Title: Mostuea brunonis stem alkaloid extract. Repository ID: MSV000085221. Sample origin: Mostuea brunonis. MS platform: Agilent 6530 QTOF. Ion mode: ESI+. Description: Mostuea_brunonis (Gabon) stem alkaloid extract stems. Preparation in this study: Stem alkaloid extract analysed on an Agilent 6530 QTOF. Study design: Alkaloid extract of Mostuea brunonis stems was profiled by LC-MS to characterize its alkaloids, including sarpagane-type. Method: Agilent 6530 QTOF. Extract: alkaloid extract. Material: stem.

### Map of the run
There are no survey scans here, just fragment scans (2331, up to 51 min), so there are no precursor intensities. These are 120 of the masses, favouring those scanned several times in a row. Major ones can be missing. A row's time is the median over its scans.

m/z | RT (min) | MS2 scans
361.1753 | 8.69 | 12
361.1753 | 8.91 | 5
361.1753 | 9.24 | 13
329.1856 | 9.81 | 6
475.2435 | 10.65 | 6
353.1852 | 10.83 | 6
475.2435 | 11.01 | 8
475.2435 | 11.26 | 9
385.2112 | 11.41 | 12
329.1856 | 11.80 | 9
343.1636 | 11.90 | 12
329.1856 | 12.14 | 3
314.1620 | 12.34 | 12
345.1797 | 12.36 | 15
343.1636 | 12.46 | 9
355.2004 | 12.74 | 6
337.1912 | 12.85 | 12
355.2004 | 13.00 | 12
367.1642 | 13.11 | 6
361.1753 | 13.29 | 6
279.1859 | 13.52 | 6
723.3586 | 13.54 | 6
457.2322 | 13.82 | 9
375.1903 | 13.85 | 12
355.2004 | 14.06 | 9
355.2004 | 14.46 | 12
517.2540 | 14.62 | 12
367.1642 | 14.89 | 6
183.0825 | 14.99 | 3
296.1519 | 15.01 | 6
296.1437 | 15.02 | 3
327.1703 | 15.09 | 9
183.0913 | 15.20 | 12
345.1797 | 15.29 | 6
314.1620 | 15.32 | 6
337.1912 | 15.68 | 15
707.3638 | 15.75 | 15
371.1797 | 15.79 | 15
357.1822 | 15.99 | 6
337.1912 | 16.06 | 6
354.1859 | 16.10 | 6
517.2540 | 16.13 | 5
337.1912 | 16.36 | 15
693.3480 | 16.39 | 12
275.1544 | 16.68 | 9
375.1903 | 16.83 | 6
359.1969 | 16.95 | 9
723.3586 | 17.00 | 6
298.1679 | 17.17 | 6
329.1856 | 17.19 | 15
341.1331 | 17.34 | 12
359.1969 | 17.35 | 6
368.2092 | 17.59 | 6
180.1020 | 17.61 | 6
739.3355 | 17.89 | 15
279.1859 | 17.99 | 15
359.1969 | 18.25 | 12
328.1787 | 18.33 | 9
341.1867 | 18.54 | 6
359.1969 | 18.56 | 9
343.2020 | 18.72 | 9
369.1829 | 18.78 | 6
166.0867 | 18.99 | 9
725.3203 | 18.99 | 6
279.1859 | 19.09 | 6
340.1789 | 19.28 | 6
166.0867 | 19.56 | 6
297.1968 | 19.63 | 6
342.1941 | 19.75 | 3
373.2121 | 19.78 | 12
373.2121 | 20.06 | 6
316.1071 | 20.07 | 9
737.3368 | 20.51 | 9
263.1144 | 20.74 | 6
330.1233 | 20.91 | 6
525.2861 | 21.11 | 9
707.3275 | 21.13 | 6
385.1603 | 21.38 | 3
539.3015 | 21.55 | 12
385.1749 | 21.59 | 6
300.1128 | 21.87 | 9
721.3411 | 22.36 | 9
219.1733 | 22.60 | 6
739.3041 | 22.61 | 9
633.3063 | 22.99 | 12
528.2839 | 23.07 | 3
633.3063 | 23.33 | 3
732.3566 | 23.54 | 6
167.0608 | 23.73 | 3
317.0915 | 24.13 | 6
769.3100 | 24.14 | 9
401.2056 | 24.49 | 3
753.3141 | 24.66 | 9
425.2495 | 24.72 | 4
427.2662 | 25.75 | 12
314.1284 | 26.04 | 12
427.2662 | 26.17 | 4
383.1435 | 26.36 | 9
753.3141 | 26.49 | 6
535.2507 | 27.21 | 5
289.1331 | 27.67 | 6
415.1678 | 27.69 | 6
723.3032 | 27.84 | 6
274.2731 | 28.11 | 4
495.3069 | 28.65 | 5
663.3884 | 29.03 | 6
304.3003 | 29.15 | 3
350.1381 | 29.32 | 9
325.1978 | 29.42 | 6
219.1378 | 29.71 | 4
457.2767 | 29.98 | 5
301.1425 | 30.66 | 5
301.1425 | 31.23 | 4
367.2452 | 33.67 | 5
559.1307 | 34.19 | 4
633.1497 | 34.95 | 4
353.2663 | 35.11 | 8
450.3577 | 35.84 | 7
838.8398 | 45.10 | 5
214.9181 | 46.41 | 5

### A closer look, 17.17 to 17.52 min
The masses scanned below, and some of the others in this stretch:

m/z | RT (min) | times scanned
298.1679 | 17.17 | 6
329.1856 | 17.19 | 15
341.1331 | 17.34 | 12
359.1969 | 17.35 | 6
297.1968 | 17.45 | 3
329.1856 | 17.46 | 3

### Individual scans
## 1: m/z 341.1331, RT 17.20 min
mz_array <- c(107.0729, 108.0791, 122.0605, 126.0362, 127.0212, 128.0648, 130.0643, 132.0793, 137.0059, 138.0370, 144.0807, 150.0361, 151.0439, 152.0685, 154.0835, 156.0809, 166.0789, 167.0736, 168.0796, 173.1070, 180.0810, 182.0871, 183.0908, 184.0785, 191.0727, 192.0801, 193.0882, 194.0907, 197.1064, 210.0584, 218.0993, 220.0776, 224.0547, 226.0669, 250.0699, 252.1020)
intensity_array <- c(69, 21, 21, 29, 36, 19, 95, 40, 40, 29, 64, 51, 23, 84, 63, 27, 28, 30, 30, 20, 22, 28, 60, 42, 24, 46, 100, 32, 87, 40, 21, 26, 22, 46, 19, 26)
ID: By mass alone: 173.1070 C11H13N2+, 144.0807 C10H10N+, 130.0643 C9H8N+. Possible markers: 130.0643 (indole methylene).

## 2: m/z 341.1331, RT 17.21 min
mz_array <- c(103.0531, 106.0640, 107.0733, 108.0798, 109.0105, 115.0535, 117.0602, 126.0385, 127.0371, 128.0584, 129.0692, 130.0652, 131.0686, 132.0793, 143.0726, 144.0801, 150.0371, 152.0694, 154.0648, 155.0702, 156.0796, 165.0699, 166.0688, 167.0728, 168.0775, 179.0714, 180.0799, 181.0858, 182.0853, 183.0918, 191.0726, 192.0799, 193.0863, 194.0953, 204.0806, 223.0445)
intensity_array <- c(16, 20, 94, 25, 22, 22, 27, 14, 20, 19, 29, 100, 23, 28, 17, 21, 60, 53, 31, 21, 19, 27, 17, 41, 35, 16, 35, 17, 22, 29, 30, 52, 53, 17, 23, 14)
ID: By mass alone: 155.0702 C8H11O3+, 154.0648 C11H8N+, 144.0801 C10H10N+, 130.0652 C9H8N+, 129.0692 C10H9+, 115.0535 C9H7+, 108.0798 C7H10N+. Possible markers: 130.0652 (indole methylene).

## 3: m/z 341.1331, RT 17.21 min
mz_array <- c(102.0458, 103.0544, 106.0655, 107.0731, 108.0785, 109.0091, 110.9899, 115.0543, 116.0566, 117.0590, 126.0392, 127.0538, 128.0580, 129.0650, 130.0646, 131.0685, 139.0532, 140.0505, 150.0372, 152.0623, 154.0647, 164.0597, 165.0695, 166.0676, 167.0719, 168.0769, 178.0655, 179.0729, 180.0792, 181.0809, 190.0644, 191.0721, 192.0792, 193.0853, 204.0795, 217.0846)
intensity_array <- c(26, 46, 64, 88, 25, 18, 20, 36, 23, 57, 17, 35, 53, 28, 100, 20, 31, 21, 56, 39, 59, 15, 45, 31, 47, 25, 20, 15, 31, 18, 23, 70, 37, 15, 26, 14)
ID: By mass alone: 165.0695 C13H9+, 130.0646 C9H8N+, 129.0650 C5H9N2O2+, 127.0538 C10H7+, 115.0543 C9H7+, 103.0544 C8H7+. Possible markers: 130.0646 (indole methylene).

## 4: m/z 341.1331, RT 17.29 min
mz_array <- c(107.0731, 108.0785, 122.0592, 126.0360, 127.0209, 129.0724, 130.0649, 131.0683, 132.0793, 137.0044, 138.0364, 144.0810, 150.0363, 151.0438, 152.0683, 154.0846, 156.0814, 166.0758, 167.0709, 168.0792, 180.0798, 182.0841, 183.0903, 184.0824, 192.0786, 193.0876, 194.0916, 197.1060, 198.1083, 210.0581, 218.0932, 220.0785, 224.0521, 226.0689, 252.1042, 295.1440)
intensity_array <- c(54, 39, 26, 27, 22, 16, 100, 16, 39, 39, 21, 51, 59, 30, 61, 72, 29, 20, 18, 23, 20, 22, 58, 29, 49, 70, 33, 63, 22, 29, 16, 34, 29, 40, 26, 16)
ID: By mass alone: 130.0649 C9H8N+, 122.0592 C7H8NO+. Possible markers: 130.0649 (indole methylene).

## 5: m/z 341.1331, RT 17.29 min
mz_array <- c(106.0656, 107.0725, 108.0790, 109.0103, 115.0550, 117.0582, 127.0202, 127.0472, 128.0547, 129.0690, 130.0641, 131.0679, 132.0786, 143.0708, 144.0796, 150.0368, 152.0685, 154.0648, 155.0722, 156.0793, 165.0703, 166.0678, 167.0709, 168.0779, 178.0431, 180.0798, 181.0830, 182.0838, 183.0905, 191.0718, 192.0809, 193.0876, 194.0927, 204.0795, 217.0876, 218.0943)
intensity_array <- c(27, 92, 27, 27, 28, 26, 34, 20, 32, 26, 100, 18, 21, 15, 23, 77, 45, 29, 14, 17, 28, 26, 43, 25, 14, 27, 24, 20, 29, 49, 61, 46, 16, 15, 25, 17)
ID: By mass alone: 130.0641 C9H8N+, 129.0690 C10H9+. Possible markers: 130.0641 (indole methylene).

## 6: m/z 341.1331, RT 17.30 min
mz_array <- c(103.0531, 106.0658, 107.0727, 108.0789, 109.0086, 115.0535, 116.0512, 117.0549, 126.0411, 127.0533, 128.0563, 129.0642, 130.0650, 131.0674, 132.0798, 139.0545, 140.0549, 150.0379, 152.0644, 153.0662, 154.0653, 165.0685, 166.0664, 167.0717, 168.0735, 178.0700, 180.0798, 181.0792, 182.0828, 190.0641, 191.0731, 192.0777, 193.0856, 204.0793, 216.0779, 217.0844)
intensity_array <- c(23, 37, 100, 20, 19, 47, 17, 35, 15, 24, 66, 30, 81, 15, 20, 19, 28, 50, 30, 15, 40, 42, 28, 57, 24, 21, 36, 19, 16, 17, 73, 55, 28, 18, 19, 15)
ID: By mass alone: 132.0798 C9H10N+, 130.0650 C9H8N+, 127.0533 C10H7+, 115.0535 C9H7+. Possible markers: 130.0650 (indole methylene).

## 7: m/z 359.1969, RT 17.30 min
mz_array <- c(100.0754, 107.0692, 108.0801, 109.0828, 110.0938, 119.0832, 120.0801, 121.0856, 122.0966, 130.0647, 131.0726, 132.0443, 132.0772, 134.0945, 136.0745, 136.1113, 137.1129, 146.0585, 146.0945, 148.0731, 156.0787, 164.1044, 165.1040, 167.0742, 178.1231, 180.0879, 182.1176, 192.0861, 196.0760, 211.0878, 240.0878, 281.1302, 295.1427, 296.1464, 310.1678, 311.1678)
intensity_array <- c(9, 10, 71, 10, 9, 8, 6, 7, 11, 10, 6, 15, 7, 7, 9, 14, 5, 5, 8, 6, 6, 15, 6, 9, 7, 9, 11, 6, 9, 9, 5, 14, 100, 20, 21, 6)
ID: Ion C20H27N2O4+, likely [M+H]+ of C20H26N2O4; structure open.
Fragment ions:
295.1427 C18H19N2O2+
182.1176 C10H16NO2+
136.1113 C9H14N+
136.0745 C8H10NO+
132.0443 C8H6NO+
130.0647 C9H8N+
122.0966 C8H12N+
121.0856 C5H13O3+
120.0801 C8H10N+
108.0801 C7H10N+
107.0692 C4H11O3+
100.0754 C5H10NO+

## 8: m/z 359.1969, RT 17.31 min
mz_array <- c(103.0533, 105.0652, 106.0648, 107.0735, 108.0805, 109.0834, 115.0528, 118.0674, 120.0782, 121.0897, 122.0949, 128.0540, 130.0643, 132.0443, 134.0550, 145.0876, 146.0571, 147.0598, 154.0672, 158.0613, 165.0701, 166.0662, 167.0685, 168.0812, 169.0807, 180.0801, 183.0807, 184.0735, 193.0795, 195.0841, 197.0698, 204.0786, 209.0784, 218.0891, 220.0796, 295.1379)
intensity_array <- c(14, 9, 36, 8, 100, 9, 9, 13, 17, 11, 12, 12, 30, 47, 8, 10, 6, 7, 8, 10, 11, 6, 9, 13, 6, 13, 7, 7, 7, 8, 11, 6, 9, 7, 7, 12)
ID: Tentative composition C20H27N2O4+.
Fragment ions:
197.0698 C12H9N2O+
183.0807 C13H11O+
180.0801 C13H10N+
165.0701 C13H9+
132.0443 C8H6NO+
130.0643 C9H8N+
115.0528 C9H7+
108.0805 C7H10N+
106.0648 C7H8N+
105.0652 C3H9N2O2+
103.0533 C8H7+

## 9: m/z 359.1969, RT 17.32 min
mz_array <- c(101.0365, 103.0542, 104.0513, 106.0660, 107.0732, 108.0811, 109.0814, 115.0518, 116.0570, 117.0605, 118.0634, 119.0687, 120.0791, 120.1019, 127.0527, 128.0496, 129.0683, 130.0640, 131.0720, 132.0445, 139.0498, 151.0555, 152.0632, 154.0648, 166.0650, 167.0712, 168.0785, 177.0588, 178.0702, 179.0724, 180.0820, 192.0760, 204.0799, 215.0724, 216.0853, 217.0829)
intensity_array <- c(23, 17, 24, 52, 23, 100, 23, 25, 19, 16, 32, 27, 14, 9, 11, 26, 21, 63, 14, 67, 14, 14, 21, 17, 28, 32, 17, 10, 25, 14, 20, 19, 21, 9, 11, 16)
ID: Tentative composition C20H27N2O4+.

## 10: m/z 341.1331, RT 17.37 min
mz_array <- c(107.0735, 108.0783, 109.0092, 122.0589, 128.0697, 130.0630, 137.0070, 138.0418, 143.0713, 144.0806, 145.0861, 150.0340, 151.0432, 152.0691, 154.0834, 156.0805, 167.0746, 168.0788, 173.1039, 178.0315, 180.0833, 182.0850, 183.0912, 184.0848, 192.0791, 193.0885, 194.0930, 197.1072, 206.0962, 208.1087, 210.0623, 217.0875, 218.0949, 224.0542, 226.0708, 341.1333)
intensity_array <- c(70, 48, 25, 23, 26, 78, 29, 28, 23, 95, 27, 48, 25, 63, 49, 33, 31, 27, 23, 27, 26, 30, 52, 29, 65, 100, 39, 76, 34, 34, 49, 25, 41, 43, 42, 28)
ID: By mass alone: 156.0805 C11H10N+, 144.0806 C10H10N+, 128.0697 C6H10NO2+.

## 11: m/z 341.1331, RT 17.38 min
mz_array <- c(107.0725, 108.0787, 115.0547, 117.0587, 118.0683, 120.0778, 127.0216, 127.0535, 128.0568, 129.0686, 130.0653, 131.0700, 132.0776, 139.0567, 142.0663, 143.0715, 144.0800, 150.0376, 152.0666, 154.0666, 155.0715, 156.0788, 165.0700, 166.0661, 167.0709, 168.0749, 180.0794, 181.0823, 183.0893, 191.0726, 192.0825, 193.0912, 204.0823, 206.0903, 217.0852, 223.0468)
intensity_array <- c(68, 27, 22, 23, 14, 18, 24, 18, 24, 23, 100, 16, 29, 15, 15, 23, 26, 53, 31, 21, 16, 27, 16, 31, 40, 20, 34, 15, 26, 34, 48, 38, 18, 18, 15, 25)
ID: By mass alone: 144.0800 C10H10N+, 127.0535 C10H7+.

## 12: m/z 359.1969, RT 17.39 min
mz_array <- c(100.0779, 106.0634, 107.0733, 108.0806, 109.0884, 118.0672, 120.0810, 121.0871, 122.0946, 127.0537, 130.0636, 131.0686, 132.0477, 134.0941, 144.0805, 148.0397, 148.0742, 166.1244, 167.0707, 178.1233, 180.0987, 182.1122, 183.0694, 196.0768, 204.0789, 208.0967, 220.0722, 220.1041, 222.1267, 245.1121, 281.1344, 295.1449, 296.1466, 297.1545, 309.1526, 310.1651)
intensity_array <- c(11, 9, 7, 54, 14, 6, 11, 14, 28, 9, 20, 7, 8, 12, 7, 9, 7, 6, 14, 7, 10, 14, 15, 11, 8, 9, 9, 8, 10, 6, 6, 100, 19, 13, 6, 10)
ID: Tentative composition C20H27N2O4+.

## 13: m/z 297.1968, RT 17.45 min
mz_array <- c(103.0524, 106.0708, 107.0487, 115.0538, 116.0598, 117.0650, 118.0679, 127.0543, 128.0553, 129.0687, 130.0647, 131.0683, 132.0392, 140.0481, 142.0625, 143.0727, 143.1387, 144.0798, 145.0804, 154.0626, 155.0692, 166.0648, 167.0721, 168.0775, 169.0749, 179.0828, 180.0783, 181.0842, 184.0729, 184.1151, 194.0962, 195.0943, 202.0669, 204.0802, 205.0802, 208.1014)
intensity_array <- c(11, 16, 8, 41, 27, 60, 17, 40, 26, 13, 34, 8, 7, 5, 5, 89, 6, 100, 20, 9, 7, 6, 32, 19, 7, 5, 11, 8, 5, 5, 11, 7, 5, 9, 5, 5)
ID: Ion C19H25N2O+, likely [M+H]+ of C19H24N2O; structure open.
Fragment ions:
194.0962 C14H12N+
167.0721 C12H9N+•
166.0648 C12H8N+
144.0798 C10H10N+
143.0727 C10H9N+•
140.0481 C10H6N+
130.0647 C9H8N+
129.0687 C10H9+
127.0543 C10H7+
115.0538 C9H7+
107.0487 C7H7O+

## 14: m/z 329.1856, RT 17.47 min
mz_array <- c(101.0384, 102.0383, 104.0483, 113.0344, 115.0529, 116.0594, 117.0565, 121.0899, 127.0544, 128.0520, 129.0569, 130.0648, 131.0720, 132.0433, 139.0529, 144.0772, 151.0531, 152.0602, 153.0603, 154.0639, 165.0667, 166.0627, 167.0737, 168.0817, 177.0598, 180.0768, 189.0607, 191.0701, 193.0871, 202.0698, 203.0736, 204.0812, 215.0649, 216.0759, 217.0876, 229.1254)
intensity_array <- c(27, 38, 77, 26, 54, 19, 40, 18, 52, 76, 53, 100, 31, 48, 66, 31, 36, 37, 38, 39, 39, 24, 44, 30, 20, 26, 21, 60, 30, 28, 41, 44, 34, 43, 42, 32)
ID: Ion C19H25N2O3+, likely [M+H]+ of C19H24N2O3; structure open. This scan alone may not settle the call.
Fragment ions:
217.0876 C16H11N+•
193.0871 C14H11N+•
191.0701 C11H11O3+
180.0768 C10H12O3+•
166.0627 C9H10O3+•
154.0639 C11H8N+
151.0531 C12H7+
139.0529 C11H7+
132.0433 C8H6NO+
131.0720 C9H9N+•
130.0648 C9H8N+
129.0569 C9H7N+•
127.0544 C10H7+
117.0565 C8H7N+•
115.0529 C9H7+
113.0344 C4H5N2O2+
104.0483 C7H6N+
101.0384 C8H5+

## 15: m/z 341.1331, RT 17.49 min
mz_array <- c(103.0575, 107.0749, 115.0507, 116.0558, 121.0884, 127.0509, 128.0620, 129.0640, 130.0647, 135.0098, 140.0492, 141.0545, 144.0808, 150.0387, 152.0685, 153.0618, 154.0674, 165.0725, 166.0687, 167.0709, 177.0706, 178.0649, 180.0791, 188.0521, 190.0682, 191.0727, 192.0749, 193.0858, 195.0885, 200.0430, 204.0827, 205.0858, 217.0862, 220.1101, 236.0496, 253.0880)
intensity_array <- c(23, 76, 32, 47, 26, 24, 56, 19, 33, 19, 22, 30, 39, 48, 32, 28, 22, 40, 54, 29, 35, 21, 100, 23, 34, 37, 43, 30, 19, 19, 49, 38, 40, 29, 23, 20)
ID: By mass alone: 144.0808 C10H10N+, 141.0545 C7H9O3+, 140.0492 C10H6N+, 130.0647 C9H8N+. Possible markers: 130.0647 (indole methylene).

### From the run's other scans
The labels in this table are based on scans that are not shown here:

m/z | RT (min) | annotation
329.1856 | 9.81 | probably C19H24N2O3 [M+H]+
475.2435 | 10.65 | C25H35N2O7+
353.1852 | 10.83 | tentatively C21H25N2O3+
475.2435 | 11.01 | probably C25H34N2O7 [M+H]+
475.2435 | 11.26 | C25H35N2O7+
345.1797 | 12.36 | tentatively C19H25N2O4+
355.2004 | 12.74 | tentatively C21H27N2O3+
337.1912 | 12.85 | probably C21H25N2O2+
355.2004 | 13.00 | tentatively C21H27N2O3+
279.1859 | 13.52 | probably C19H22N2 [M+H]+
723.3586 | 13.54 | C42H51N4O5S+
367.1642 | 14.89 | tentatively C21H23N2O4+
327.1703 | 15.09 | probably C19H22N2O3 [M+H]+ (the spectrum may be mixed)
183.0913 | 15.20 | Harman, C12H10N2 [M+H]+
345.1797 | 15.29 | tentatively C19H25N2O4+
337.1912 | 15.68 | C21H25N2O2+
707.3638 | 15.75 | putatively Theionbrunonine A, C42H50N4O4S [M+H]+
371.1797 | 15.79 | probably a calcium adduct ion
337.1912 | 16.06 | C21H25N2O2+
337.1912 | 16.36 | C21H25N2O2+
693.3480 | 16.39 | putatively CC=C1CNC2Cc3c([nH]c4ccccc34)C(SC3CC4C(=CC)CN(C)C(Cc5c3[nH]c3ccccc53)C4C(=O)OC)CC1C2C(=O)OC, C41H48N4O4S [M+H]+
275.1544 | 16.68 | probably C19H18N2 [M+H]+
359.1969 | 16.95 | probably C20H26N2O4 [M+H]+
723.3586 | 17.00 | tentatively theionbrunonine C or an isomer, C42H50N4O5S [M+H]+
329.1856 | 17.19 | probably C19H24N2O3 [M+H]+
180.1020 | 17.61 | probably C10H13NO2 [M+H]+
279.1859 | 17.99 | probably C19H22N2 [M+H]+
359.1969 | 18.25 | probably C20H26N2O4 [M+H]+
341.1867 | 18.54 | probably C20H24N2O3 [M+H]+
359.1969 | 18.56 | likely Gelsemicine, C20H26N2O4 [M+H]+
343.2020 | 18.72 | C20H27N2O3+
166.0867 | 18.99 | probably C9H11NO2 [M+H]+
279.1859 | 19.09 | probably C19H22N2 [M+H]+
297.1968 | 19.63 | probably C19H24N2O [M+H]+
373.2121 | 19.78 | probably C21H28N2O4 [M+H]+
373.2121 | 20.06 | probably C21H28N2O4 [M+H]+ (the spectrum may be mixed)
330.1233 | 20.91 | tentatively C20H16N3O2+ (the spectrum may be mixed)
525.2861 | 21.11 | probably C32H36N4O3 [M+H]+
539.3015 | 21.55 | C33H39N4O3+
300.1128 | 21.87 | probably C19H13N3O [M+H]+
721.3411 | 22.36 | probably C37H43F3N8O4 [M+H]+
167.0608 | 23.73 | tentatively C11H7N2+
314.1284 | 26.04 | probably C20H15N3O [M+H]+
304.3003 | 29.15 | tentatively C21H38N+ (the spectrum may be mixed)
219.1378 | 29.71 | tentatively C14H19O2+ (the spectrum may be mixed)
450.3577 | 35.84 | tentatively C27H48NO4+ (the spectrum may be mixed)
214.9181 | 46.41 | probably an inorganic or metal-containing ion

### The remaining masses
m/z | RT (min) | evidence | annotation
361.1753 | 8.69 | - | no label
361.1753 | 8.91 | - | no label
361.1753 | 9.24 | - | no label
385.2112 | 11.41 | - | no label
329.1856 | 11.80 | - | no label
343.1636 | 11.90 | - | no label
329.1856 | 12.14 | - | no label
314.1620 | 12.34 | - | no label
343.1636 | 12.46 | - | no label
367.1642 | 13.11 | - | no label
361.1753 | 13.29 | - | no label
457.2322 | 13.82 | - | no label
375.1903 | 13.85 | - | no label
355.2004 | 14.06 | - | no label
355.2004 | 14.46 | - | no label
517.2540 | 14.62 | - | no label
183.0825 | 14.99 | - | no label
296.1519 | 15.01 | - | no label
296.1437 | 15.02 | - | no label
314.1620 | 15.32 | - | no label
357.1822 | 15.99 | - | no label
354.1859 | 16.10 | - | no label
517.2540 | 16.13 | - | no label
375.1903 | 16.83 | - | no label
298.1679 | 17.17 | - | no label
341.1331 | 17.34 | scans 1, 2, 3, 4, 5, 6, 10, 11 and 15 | no label
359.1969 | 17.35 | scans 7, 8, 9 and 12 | probably C20H26N2O4 [M+H]+
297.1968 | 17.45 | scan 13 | probably C19H24N2O [M+H]+
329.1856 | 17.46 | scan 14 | probably C19H24N2O3 [M+H]+
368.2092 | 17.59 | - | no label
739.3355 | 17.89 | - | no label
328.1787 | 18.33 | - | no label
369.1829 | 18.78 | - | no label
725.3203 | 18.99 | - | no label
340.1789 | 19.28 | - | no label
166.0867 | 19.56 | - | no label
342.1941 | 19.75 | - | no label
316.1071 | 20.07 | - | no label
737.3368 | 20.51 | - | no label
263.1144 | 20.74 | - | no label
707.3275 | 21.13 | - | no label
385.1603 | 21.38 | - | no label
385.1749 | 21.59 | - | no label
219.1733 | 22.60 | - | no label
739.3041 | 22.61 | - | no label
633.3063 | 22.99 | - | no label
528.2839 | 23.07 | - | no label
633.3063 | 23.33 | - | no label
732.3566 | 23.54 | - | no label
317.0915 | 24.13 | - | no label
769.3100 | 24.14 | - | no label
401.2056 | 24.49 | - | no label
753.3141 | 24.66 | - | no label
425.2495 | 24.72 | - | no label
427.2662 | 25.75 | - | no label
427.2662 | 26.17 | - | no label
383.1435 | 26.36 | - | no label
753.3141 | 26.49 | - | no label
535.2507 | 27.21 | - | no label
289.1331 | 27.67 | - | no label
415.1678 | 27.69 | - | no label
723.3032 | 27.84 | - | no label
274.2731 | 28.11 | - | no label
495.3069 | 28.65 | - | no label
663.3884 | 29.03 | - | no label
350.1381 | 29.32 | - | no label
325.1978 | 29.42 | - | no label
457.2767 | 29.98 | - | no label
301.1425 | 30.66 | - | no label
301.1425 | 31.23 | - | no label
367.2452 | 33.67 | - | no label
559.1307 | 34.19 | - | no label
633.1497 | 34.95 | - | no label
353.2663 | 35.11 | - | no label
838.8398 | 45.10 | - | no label